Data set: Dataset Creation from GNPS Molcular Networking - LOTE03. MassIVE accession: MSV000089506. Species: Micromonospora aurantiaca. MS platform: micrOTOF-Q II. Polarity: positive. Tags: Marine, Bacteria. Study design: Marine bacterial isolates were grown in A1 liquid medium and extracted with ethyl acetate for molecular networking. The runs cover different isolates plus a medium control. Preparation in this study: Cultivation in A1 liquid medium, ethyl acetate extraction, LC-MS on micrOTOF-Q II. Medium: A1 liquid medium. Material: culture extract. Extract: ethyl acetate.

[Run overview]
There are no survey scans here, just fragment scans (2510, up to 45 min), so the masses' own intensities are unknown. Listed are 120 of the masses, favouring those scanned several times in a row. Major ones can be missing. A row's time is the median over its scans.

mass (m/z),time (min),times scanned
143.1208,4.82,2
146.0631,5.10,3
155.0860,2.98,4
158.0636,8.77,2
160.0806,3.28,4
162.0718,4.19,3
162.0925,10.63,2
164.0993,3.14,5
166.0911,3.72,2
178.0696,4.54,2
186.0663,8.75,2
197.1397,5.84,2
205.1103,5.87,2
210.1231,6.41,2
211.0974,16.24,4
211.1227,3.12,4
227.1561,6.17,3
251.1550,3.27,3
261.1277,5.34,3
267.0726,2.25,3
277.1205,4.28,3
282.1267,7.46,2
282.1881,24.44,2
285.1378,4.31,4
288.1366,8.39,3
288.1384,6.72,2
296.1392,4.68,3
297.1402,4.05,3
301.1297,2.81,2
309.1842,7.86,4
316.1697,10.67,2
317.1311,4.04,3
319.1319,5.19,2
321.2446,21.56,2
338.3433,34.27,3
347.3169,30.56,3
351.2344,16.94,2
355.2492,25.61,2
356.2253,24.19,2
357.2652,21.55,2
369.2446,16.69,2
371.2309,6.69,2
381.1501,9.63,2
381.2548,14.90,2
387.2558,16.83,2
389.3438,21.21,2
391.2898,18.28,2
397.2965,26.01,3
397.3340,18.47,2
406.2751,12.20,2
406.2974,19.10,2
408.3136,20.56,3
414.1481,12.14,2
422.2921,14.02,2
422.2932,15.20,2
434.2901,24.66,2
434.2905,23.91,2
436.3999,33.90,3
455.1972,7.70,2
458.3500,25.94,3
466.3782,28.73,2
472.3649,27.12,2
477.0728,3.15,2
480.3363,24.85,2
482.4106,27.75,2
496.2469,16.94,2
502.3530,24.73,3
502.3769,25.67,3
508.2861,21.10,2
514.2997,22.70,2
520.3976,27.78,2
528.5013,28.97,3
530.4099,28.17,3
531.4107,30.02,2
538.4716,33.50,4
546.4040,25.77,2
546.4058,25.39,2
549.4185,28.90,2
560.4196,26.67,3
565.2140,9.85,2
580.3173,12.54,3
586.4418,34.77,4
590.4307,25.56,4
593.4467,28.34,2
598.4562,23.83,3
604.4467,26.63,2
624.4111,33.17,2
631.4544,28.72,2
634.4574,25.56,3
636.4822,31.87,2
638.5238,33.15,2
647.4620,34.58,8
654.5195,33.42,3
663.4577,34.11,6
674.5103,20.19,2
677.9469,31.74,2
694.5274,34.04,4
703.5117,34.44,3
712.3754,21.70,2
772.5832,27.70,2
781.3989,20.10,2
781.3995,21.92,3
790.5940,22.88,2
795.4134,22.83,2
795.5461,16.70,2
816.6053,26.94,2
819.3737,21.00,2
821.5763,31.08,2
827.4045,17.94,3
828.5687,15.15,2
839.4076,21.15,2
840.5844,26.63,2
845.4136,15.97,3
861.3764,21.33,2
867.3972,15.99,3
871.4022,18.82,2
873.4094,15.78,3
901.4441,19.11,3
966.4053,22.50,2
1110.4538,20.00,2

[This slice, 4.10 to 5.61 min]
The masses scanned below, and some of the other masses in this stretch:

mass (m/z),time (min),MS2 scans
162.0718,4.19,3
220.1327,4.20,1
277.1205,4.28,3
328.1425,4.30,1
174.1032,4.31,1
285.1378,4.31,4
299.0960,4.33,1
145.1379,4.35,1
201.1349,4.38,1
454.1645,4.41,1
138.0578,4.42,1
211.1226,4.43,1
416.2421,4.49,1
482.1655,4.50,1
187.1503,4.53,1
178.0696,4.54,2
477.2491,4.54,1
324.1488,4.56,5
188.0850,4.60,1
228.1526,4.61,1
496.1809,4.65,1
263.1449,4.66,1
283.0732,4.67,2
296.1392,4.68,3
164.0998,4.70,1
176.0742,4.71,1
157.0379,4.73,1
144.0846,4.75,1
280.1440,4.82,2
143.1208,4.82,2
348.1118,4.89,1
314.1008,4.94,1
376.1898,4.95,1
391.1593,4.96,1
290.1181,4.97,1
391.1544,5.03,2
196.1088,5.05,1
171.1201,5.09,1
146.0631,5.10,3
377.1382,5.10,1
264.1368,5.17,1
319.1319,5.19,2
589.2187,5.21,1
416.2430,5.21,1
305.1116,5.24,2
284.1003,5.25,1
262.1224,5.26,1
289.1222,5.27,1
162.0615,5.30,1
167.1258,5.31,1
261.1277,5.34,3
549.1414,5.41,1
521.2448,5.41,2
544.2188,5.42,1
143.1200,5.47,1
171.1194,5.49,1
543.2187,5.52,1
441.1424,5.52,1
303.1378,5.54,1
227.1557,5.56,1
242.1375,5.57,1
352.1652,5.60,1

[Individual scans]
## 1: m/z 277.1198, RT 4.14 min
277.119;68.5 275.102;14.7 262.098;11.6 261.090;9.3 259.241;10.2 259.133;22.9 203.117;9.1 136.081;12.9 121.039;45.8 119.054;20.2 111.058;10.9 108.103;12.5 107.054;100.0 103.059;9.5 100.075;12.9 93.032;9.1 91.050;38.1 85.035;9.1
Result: Best ion formula, uncertain: C14H17N2O4+. A better scan would help confirm this.

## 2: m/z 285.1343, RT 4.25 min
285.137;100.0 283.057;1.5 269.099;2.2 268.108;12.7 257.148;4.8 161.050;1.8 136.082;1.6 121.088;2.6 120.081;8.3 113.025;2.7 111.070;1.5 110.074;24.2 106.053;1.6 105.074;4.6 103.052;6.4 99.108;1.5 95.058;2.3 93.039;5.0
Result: Best ion formula, uncertain: C15H17N4O2+. Confidence 0.86. Class: Carboxylic acids and derivatives.
Peak assignments:
103.052 = C3H7N2O2+
120.081 = C8H10N+
268.108 = C15H14N3O2+ loss of NH3
285.137 = C15H17N4O2+ precursor

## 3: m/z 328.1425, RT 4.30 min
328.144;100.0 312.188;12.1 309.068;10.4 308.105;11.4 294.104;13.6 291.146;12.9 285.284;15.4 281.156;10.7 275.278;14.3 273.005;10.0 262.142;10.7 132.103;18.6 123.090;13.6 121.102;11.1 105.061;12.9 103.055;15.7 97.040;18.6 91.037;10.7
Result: Low-mass fragments fit 97.040 C4H5N2O+, 91.037 C3H7O3+.

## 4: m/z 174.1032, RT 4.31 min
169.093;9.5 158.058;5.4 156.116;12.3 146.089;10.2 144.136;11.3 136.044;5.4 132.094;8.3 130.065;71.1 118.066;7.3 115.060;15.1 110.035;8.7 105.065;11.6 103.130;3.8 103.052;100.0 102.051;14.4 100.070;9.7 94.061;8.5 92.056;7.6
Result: Likely formula C10H11N3 ([M+H]+, ion C10H12N3+). Much of the strong signal is not assigned to this ion.

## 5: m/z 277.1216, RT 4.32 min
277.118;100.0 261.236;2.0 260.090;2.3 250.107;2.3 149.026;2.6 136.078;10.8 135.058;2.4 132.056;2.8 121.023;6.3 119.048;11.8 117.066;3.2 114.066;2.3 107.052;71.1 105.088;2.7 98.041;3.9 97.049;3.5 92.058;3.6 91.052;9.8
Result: Best ion formula, uncertain: C14H17N2O4+. A better scan would help confirm this.

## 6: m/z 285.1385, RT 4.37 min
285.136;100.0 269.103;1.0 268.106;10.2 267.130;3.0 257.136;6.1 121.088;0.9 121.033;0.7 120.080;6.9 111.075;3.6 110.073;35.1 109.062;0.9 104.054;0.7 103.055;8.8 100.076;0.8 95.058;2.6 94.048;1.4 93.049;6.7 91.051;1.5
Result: Best ion formula, uncertain: C15H17N4O2+. Confidence 0.86. Class: Carboxylic acids and derivatives.
Peak assignments:
91.051 = C2H7N2O2+
103.055 = C8H7+
120.080 = C8H10N+
268.106 = C15H14N3O2+ loss of NH3
285.136 = C15H17N4O2+ precursor

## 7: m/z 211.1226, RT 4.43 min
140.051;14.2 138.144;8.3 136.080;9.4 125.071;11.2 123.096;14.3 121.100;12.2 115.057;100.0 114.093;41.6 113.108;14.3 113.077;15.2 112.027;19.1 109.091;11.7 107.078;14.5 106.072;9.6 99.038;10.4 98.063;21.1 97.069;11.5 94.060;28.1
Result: Low-mass fragments fit 114.093 C6H12NO+, 113.108 C6H13N2+.

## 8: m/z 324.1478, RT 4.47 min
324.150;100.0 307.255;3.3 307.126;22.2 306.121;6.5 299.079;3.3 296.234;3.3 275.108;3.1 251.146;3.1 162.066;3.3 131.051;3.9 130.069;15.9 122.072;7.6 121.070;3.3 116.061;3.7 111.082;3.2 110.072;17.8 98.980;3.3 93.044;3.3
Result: Low-mass fragments fit 111.082 C7H11O+.

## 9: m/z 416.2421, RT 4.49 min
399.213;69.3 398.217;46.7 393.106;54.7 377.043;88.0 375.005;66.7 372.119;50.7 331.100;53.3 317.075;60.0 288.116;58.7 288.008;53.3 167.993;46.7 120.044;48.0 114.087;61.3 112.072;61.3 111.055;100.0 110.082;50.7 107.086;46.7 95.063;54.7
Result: Neutral losses: NH3 to 399.213. Low-mass fragments fit 107.086 C8H11+.

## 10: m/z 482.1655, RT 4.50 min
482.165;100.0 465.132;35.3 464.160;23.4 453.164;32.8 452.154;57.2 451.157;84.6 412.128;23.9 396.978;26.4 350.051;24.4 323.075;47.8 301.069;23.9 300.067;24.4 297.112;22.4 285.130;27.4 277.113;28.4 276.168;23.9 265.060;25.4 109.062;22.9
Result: Neutral losses: CH2O to 452.154. Tentative formulas, best first: C20H29NNaO11+, score 0.17.

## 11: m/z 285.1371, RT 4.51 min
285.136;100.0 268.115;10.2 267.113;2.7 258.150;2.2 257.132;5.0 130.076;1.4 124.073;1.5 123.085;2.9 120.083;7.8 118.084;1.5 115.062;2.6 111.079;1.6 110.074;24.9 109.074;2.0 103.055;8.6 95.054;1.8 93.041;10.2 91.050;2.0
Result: Best ion formula, uncertain: C15H17N4O2+. A better scan would help confirm this.

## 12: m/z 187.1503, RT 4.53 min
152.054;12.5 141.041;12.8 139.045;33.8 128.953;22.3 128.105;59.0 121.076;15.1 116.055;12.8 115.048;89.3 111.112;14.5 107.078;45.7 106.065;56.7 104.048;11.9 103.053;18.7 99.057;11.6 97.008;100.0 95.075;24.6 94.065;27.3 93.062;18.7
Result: No annotation.

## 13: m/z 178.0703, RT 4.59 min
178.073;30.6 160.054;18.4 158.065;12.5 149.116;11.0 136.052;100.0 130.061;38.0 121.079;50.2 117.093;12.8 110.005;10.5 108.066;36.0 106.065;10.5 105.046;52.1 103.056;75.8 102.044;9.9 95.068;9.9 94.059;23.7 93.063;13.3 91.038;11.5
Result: Low-mass fragments fit 91.038 C3H7O3+.

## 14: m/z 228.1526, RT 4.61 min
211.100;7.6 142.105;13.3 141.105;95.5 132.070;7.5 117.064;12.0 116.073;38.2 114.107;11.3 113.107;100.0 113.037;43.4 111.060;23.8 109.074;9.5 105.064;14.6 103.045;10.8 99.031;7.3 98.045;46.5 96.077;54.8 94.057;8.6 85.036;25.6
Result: Low-mass fragments fit 113.107 C6H13N2+.

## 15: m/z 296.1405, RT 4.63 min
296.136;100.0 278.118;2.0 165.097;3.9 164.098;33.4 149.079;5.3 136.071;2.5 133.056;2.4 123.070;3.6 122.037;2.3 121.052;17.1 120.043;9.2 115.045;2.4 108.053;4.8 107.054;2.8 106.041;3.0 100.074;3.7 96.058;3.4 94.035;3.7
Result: Best ion formula, uncertain: C17H18N3O2+.

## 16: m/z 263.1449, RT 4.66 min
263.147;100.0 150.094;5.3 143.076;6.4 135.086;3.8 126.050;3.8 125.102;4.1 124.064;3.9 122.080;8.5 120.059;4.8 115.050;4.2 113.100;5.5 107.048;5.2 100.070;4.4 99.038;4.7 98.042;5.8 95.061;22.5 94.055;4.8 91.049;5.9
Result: Unassigned.

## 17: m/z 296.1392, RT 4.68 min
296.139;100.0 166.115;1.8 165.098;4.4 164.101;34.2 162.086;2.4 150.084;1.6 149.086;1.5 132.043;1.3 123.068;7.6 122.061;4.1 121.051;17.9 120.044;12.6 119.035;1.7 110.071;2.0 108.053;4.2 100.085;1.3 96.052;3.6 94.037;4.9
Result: Likely formula C12H17N5O4 ([M+H]+, ion C12H18N5O4+). A better scan would help confirm this. Confidence 0.77.
Peak assignments:
110.071 = C5H8N3+
120.044 = C7H6NO+
122.061 = C7H8NO+
123.068 = C5H7N4+
162.086 = C5H12N3O3+
165.098 = C4H13N4O3+
296.139 = C12H18N5O4+ precursor

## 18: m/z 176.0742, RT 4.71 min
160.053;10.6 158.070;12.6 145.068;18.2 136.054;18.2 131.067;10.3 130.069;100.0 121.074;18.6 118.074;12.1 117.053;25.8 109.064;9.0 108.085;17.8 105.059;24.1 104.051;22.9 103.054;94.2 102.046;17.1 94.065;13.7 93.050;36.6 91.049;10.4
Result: Neutral losses: CH2O2 to 130.069.

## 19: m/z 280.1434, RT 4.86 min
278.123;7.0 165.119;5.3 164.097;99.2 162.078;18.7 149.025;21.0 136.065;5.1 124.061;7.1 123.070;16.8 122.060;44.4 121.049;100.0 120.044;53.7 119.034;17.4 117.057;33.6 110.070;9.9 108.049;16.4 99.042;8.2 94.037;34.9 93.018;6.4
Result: Best ion formula, uncertain: C12H18N5O3+. Confidence 0.61. Class: Purine nucleosides.
Peak assignments:
110.070 = C5H8N3+
119.034 = C5H3N4+
120.044 = C7H6NO+
121.049 = C5H5N4+
122.060 = C7H8NO+
149.025 = C8H5O3+
162.078 = C7H8N5+
Chance of each structure for C12H17N5O3 [M+H]+:
CN(C)c1ncnc2c1ncn2C1CC(O)C(CO)O1, p=18%
CN(C)c1ncnc2c1ncn2C1OC(CO)CC1O (in silico), p=7%
none of these, p=75%

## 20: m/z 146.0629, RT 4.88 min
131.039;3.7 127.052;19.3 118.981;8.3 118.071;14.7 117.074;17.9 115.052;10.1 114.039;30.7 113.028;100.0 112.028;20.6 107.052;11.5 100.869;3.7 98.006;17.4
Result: Tentative formulas, best first: C6H12NOS+, score 0.28.

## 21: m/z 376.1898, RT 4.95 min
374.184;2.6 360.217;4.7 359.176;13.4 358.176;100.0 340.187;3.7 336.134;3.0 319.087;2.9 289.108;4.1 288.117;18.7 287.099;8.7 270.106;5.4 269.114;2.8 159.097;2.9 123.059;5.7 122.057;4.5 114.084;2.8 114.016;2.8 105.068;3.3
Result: Neutral losses: H2O to 358.176. Tentative formulas, best first: C20H27FN3OS+, score 0.12.

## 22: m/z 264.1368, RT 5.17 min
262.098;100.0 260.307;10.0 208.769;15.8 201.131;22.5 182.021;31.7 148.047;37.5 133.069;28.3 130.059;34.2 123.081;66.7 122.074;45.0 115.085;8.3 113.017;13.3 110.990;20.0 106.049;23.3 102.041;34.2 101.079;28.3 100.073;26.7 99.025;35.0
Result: Low-mass fragments fit 115.085 C5H11N2O+, 106.049 C3H8NO3+.

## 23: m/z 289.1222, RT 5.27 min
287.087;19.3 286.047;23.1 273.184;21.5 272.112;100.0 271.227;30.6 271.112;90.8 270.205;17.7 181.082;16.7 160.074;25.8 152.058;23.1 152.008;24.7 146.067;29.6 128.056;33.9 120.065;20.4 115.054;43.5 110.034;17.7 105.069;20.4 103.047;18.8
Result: Neutral losses: H2O to 271.112. Low-mass fragments fit 120.065 C4H10NO3+.

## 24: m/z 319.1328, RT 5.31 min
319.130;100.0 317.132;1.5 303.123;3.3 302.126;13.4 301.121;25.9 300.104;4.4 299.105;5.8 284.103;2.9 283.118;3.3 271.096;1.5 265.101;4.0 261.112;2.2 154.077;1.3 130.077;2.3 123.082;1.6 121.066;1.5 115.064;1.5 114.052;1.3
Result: Neutral losses: H2O to 301.121, 3 H2O to 265.101. Low-mass fragments fit 123.082 C8H11O+.

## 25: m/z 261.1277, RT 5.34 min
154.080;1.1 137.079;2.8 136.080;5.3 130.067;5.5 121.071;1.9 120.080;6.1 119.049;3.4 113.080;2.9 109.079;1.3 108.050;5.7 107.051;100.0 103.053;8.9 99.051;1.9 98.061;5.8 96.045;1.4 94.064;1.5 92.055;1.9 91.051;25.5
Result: Tentative formulas, best first: C11H21N2O3S+, score 0.44.

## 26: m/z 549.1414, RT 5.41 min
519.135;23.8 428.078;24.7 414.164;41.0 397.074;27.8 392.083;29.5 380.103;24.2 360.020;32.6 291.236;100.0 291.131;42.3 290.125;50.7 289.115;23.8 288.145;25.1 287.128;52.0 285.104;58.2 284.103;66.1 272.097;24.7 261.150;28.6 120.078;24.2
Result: Tentative formulas, best first: C16H31N4O13P2+, score 0.09.

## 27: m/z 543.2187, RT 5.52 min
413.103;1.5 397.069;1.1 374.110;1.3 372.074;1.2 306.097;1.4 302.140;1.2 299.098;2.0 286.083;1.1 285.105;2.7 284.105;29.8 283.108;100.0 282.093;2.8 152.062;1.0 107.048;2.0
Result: The ion is C28H32N4NaO6+. Confidence 0.98.

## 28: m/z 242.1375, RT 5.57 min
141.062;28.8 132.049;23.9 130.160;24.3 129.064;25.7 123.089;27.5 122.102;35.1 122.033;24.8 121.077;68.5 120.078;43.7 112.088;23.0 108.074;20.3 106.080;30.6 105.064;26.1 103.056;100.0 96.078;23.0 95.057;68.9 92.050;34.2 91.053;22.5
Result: Neutral losses: C6H10O4 to 96.078. Low-mass fragments fit 130.160 C8H20N+.

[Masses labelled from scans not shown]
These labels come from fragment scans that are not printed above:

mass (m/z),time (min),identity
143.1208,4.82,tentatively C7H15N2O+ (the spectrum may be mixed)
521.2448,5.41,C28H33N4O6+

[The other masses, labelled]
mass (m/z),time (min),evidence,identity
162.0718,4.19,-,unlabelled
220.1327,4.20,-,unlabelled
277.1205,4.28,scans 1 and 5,tentatively C14H17N2O4+
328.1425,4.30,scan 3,unlabelled
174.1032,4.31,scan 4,probably C10H11N3 [M+H]+ (the spectrum may be mixed)
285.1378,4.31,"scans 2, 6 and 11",tentatively C15H17N4O2+
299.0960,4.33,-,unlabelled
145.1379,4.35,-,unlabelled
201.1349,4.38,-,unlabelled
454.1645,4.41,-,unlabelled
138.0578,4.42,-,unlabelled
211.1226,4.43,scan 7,unlabelled
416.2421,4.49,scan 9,unlabelled
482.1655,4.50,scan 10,unlabelled
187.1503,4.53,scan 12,unlabelled
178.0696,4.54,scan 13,unlabelled
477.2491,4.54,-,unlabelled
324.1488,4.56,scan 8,unlabelled
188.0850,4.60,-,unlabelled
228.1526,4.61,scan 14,unlabelled
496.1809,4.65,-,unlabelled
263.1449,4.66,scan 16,unlabelled
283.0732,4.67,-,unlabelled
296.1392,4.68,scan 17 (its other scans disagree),probably C12H17N5O4 [M+H]+
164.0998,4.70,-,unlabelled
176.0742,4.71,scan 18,unlabelled
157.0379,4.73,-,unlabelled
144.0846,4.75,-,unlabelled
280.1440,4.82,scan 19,tentatively C12H18N5O3+
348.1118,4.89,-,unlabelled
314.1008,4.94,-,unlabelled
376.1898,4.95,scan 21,unlabelled
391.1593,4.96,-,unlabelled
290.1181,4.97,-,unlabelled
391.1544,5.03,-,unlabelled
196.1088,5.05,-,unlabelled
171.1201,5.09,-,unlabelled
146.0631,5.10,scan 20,unlabelled
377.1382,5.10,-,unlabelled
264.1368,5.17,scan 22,unlabelled
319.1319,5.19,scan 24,unlabelled
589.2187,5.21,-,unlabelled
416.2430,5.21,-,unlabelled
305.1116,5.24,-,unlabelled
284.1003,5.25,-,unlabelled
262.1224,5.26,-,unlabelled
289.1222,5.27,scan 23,unlabelled
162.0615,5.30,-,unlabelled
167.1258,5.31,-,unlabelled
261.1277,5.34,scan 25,unlabelled
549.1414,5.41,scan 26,unlabelled
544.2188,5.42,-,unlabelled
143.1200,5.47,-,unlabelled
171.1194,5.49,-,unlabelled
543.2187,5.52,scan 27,C28H32N4NaO6+
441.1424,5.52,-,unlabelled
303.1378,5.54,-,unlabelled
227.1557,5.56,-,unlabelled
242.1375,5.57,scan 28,unlabelled
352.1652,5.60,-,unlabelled